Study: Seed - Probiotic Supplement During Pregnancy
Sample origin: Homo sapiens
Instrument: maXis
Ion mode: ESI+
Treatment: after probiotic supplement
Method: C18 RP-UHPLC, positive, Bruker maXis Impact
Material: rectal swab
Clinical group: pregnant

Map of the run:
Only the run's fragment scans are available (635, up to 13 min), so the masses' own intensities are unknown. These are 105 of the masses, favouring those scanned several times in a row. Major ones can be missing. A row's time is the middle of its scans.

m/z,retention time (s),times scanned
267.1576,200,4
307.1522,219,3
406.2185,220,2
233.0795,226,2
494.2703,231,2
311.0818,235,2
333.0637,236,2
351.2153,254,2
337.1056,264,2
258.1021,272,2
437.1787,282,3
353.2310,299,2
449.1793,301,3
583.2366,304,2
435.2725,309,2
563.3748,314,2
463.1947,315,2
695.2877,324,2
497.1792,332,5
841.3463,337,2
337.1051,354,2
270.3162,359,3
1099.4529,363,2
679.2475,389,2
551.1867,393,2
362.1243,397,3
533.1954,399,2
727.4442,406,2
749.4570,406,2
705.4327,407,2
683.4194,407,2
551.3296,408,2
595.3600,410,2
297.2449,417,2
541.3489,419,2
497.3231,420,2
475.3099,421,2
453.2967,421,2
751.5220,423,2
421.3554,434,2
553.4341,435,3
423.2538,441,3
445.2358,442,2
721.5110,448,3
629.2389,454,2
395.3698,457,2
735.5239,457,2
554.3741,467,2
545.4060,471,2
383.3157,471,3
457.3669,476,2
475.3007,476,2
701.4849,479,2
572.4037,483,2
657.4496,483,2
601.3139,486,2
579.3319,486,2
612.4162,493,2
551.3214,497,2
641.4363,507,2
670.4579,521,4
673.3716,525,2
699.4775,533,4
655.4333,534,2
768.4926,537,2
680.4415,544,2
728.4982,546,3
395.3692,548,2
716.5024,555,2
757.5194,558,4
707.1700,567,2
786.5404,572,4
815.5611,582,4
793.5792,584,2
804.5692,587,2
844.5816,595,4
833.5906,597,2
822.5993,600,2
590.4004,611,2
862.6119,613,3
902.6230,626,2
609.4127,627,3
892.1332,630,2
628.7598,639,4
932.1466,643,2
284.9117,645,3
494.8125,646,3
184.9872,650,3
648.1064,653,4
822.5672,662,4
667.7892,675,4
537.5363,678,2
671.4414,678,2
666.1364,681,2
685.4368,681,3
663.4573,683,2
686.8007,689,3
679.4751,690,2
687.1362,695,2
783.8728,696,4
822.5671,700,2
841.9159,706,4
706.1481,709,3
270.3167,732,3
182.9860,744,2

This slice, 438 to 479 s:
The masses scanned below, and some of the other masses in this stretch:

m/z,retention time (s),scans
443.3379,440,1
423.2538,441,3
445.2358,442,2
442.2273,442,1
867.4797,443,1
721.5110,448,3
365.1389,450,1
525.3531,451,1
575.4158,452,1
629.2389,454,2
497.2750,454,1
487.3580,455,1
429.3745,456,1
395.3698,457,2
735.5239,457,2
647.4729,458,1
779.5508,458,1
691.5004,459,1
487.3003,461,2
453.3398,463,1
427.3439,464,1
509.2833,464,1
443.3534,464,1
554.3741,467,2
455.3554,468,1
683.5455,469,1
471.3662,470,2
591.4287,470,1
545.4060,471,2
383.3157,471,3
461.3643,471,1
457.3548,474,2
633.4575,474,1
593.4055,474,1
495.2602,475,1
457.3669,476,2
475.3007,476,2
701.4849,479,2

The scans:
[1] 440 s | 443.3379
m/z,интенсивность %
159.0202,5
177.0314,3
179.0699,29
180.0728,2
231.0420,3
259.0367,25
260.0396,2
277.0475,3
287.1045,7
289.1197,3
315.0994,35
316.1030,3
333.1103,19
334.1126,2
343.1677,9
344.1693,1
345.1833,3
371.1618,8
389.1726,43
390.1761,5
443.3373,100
Ion formula C23H48NaO6+; adduct and structure open. Another ion of the same compound would help confirm this.

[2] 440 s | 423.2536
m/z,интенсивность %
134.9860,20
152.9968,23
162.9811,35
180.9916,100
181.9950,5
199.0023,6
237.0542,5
[M+H]+ of C20H39O7P; best candidate, uncertain: dibutyl 2-dibutoxyphosphorylbutanedioate, CCCCOC(=O)CC(C(=O)OCCCC)P(=O)(OCCCC)OCCCC. Class: Organic phosphonic acids and derivatives.
Peak formulas, by exact mass: m/z 134.9860 C3H4O4P+; m/z 152.9968 C3H6O5P+; m/z 162.9811 C4H4O5P+; m/z 180.9916 C4H6O6P+; m/z 237.0542 C8H14O6P+
Possible structures for C20H39O7P [M+H]+ (probability): dibutyl 2-dibutoxyphosphorylbutanedioate, CCCCOC(=O)CC(C(=O)OCCCC)P(=O)(OCCCC)OCCCC (64%); other (36%)

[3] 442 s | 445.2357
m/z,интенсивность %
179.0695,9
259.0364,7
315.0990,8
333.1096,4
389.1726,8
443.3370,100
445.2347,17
Appears at about the same time as scan 2, and together they fit one molecule, C20H39O7P, as [M+H]+ there and [M+Na]+ here. The ion is then C20H39NaO7P+.

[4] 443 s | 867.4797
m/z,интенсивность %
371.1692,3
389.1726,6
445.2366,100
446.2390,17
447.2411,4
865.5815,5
Comes out with scan 2, and together they fit one molecule, C20H39O7P, as [M+H]+ there and [2M+Na]+ here. So this ion is probably C40H78NaO14P2+.

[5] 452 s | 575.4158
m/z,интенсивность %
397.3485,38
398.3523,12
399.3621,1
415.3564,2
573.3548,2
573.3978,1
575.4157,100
Ion C29H60NaO9+, likely [M+Na]+ of C29H60O9; structure open. Another ion of the same compound would help confirm this.

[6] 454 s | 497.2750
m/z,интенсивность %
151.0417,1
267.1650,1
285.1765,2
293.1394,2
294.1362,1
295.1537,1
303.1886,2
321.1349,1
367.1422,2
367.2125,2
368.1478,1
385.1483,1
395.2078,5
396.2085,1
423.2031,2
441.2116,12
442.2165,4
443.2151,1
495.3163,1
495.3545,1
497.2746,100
Ion formula probably C28H43NaO4P+. Another ion of the same compound would help confirm this.

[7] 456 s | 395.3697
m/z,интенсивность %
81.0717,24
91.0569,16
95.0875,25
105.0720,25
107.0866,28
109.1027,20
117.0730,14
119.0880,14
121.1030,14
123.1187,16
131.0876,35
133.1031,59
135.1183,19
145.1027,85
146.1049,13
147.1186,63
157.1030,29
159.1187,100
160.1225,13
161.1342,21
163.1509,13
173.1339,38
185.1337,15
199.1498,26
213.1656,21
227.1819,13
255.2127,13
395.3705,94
Ion formula probably C29H47+. Class: Steroids and steroid derivatives.
Peak formulas, by exact mass: m/z 81.0717 C6H9+; m/z 95.0875 C7H11+; m/z 107.0866 C8H11+; m/z 109.1027 C8H13+; m/z 121.1030 C9H13+; m/z 123.1187 C9H15+; m/z 131.0876 C10H11+; m/z 133.1031 C10H13+; m/z 135.1183 C10H15+; m/z 145.1027 C11H13+; m/z 147.1186 C11H15+; m/z 157.1030 C12H13+; m/z 159.1187 C12H15+; m/z 161.1342 C12H17+; m/z 173.1339 C13H17+; m/z 185.1337 C14H17+; m/z 199.1498 C15H19+; m/z 213.1656 C16H21+; m/z 227.1819 C17H23+; m/z 255.2127 C19H27+; m/z 395.3705 C29H47+ (precursor)
Possible structures (probability): Ikshusterol, CCC(CCC(C)C1CCC2C3C(O)C=C4CC(O)CCC4(C)C3CCC12C)C(C)C as [M+H-2H2O]+ (19%); Stigmast-4-ene-3,6-diol, CCC(CCC(C)C1CCC2C3CC(O)C4=CC(O)CCC4(C)C3CCC12C)C(C)C as [M+H-2H2O]+ (4%); CCC(CCC(C)C1CCC2C3C=CC4=CC=CCC4(C)C3CCC12C)C(C)C as [M+H]+ (4%); other (73%)

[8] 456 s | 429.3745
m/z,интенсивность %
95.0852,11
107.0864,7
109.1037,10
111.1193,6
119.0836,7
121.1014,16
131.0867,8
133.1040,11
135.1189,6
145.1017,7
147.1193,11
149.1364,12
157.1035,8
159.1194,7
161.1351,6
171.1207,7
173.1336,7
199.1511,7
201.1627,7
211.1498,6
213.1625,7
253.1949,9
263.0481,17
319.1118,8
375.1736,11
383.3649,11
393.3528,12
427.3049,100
Ion formula probably C29H49O2+. Much of the strong signal is not assigned to this ion.

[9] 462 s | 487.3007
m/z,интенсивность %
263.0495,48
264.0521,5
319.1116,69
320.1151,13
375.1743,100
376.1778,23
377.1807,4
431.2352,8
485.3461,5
[M+H]+ of C29H43O4P; best candidate, uncertain: CC(C)(C)c1cc2c(c(C(C)(C)C)c1)OP(=O)(O)Oc1c(cc(C(C)(C)C)cc1C(C)(C)C)C2. Class: Organic phosphoric acids and derivatives.
Peak formulas, by exact mass: m/z 319.1116 C17H20O4P+; m/z 375.1743 C21H28O4P+; m/z 431.2352 C25H36O4P+ (C4H8 lost)
Possible structures for C29H43O4P [M+H]+ (probability): CC(C)(C)c1cc2c(c(C(C)(C)C)c1)OP(=O)(O)Oc1c(cc(C(C)(C)C)cc1C(C)(C)C)C2 (58%); other (42%)

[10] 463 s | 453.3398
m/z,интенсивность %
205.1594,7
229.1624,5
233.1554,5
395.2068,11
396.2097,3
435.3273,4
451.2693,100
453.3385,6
Ion formula probably C30H45O3+. This scan alone may not settle the call. Much of the strong signal is not assigned to this ion.

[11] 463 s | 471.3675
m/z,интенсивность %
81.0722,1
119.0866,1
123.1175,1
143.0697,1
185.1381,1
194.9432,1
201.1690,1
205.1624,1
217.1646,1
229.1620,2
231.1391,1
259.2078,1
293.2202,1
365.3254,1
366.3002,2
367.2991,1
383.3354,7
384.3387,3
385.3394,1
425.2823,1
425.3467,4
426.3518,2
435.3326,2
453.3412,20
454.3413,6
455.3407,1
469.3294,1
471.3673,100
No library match. No formula scored well. Mass differences fit NH3 to 454.3413. Small ions: 123.1175 C9H15+.

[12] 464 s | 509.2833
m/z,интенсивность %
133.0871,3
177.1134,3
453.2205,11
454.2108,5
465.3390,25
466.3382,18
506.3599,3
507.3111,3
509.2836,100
Comes out with scan 9, and together they fit one molecule, C29H43O4P, as [M+H]+ there and [M+Na]+ here. The ion is then C29H43NaO4P+.

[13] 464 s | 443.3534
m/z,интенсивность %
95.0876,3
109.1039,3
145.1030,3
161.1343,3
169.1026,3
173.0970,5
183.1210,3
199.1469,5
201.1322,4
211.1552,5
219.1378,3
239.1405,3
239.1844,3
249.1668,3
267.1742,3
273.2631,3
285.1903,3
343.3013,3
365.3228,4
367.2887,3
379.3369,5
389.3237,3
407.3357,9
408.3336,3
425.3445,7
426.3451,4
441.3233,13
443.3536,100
Ion formula probably C29H47O3+.

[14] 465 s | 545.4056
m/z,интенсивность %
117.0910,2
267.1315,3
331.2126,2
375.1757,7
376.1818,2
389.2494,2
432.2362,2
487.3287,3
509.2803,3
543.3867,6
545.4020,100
Ion formula probably C28H58NaO8+. Another ion of the same compound would help confirm this.

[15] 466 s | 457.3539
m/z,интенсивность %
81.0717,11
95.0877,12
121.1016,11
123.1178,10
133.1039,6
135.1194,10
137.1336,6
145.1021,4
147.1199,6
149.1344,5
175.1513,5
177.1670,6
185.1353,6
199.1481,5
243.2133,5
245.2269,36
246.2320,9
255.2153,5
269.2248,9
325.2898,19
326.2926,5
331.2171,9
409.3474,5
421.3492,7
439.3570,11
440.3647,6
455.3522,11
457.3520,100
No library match. No formula scored well. Mass differences fit CH4S to 409.3474. Small ions: 149.1344 C11H17+, 137.1336 C10H17+, 123.1178 C9H15+, 81.0717 C6H9+.

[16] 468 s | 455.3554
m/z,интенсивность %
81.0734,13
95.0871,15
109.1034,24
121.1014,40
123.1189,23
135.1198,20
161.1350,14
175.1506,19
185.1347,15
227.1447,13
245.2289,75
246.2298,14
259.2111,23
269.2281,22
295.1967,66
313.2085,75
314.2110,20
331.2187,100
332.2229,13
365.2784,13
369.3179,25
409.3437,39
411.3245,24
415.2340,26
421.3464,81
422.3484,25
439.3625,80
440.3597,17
Ion formula probably C30H47O3+. Much of the strong signal is not assigned to this ion.

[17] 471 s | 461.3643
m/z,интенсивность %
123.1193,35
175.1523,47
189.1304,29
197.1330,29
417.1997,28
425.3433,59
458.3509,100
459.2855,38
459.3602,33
Ion formula probably C29H49O4+. This scan alone may not settle the call.

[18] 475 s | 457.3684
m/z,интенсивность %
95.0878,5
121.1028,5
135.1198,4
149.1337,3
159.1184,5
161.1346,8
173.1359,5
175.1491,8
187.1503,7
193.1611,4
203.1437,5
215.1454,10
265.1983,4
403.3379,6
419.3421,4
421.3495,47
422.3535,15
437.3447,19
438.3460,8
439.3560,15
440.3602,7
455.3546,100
Ion formula probably C30H49O3+. This scan alone may not settle the call.

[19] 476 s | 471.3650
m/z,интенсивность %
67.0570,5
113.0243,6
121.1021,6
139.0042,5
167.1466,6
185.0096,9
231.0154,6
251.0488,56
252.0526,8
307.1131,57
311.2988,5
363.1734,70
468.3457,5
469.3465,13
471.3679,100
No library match. No formula scored well. Small ions: 121.1021 C9H13+, 113.0243 C5H5O3+.

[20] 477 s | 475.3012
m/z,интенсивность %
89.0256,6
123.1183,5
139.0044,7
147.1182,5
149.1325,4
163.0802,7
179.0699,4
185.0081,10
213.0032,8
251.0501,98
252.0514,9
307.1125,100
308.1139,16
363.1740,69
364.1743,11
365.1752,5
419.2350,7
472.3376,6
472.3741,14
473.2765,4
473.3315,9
Ion C28H44O4P+, likely [M+H]+ of C28H43O4P; structure open. Class: Organic phosphoric acids and derivatives.
Peak formulas, by exact mass: m/z 123.1183 C9H15+; m/z 147.1182 C11H15+; m/z 307.1125 C16H20O4P+; m/z 363.1740 C20H28O4P+; m/z 419.2350 C24H36O4P+ (C4H8 lost)

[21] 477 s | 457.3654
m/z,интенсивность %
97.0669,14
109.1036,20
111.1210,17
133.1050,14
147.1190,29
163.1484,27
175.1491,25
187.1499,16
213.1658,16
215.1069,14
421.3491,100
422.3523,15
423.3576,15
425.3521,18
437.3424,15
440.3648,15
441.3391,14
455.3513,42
Ion formula probably C30H49O3+. This scan alone may not settle the call.
Peak formulas, by exact mass: m/z 163.1484 C12H19+; m/z 175.1491 C13H19+; m/z 187.1499 C14H19+; m/z 213.1658 C16H21+; m/z 215.1069 C14H15O2+; m/z 421.3491 C30H45O+ (2 H2O lost); m/z 441.3391 C29H45O3+ (CH4 lost)

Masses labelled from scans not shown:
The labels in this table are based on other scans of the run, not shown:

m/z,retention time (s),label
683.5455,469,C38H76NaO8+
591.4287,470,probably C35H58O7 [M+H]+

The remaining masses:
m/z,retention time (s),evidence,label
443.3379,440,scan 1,probably C23H48NaO6+
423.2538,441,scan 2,"tentatively dibutyl 2-dibutoxyphosphorylbutanedioate, C20H39O7P [M+H]+, usually a lab contaminant"
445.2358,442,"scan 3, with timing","probably [M+Na]+ of the molecule that gives 423.2538 (tentatively dibutyl 2-dibutoxyphosphorylbutanedioate), usually a lab contaminant"
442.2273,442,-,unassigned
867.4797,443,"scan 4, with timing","probably [2M+Na]+ of the molecule that gives 423.2538 (tentatively dibutyl 2-dibutoxyphosphorylbutanedioate), usually a lab contaminant"
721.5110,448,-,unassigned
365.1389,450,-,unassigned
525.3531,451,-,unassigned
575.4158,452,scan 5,probably C29H60O9 [M+Na]+
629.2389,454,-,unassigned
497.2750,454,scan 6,tentatively C28H43NaO4P+
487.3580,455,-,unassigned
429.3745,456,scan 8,tentatively C29H49O2+ (the spectrum may be mixed)
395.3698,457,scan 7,tentatively C29H47+
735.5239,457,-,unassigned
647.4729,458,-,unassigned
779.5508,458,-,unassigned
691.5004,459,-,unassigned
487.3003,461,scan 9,"tentatively CC(C)(C)c1cc2c(c(C(C)(C)C)c1)OP(=O)(O)Oc1c(cc(C(C)(C)C)cc1C(C)(C)C)C2, C29H43O4P [M+H]+, usually a lab contaminant"
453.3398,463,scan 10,tentatively C30H45O3+ (the spectrum may be mixed)
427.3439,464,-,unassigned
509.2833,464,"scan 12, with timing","probably [M+Na]+ of the molecule that gives 487.3003 (C29H43O4P), usually a lab contaminant"
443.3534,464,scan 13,tentatively C29H47O3+
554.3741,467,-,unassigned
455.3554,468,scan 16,tentatively C30H47O3+ (the spectrum may be mixed)
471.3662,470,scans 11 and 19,unassigned
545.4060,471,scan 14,tentatively C28H58NaO8+
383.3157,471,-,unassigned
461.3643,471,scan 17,tentatively C29H49O4+
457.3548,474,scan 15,unassigned
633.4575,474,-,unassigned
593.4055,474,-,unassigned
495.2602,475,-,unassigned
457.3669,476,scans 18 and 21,tentatively C30H49O3+
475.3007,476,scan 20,probably C28H43O4P [M+H]+
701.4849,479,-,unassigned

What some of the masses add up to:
- At 441 s, 3 masses probably come from one molecule, tentatively dibutyl 2-dibutoxyphosphorylbutanedioate (C20H39O7P), usually a lab contaminant: 423.2538 [M+H]+, 445.2358 [M+Na]+ and 867.4797 [2M+Na]+.
- At 461 s, 2 masses probably come from one molecule, tentatively CC(C)(C)c1cc2c(c(C(C)(C)C)c1)OP(=O)(O)Oc1c(cc(C(C)(C)C)cc1C(C)(C)C)C2 (C29H43O4P), usually a lab contaminant: 487.3003 [M+H]+ and 509.2833 [M+Na]+.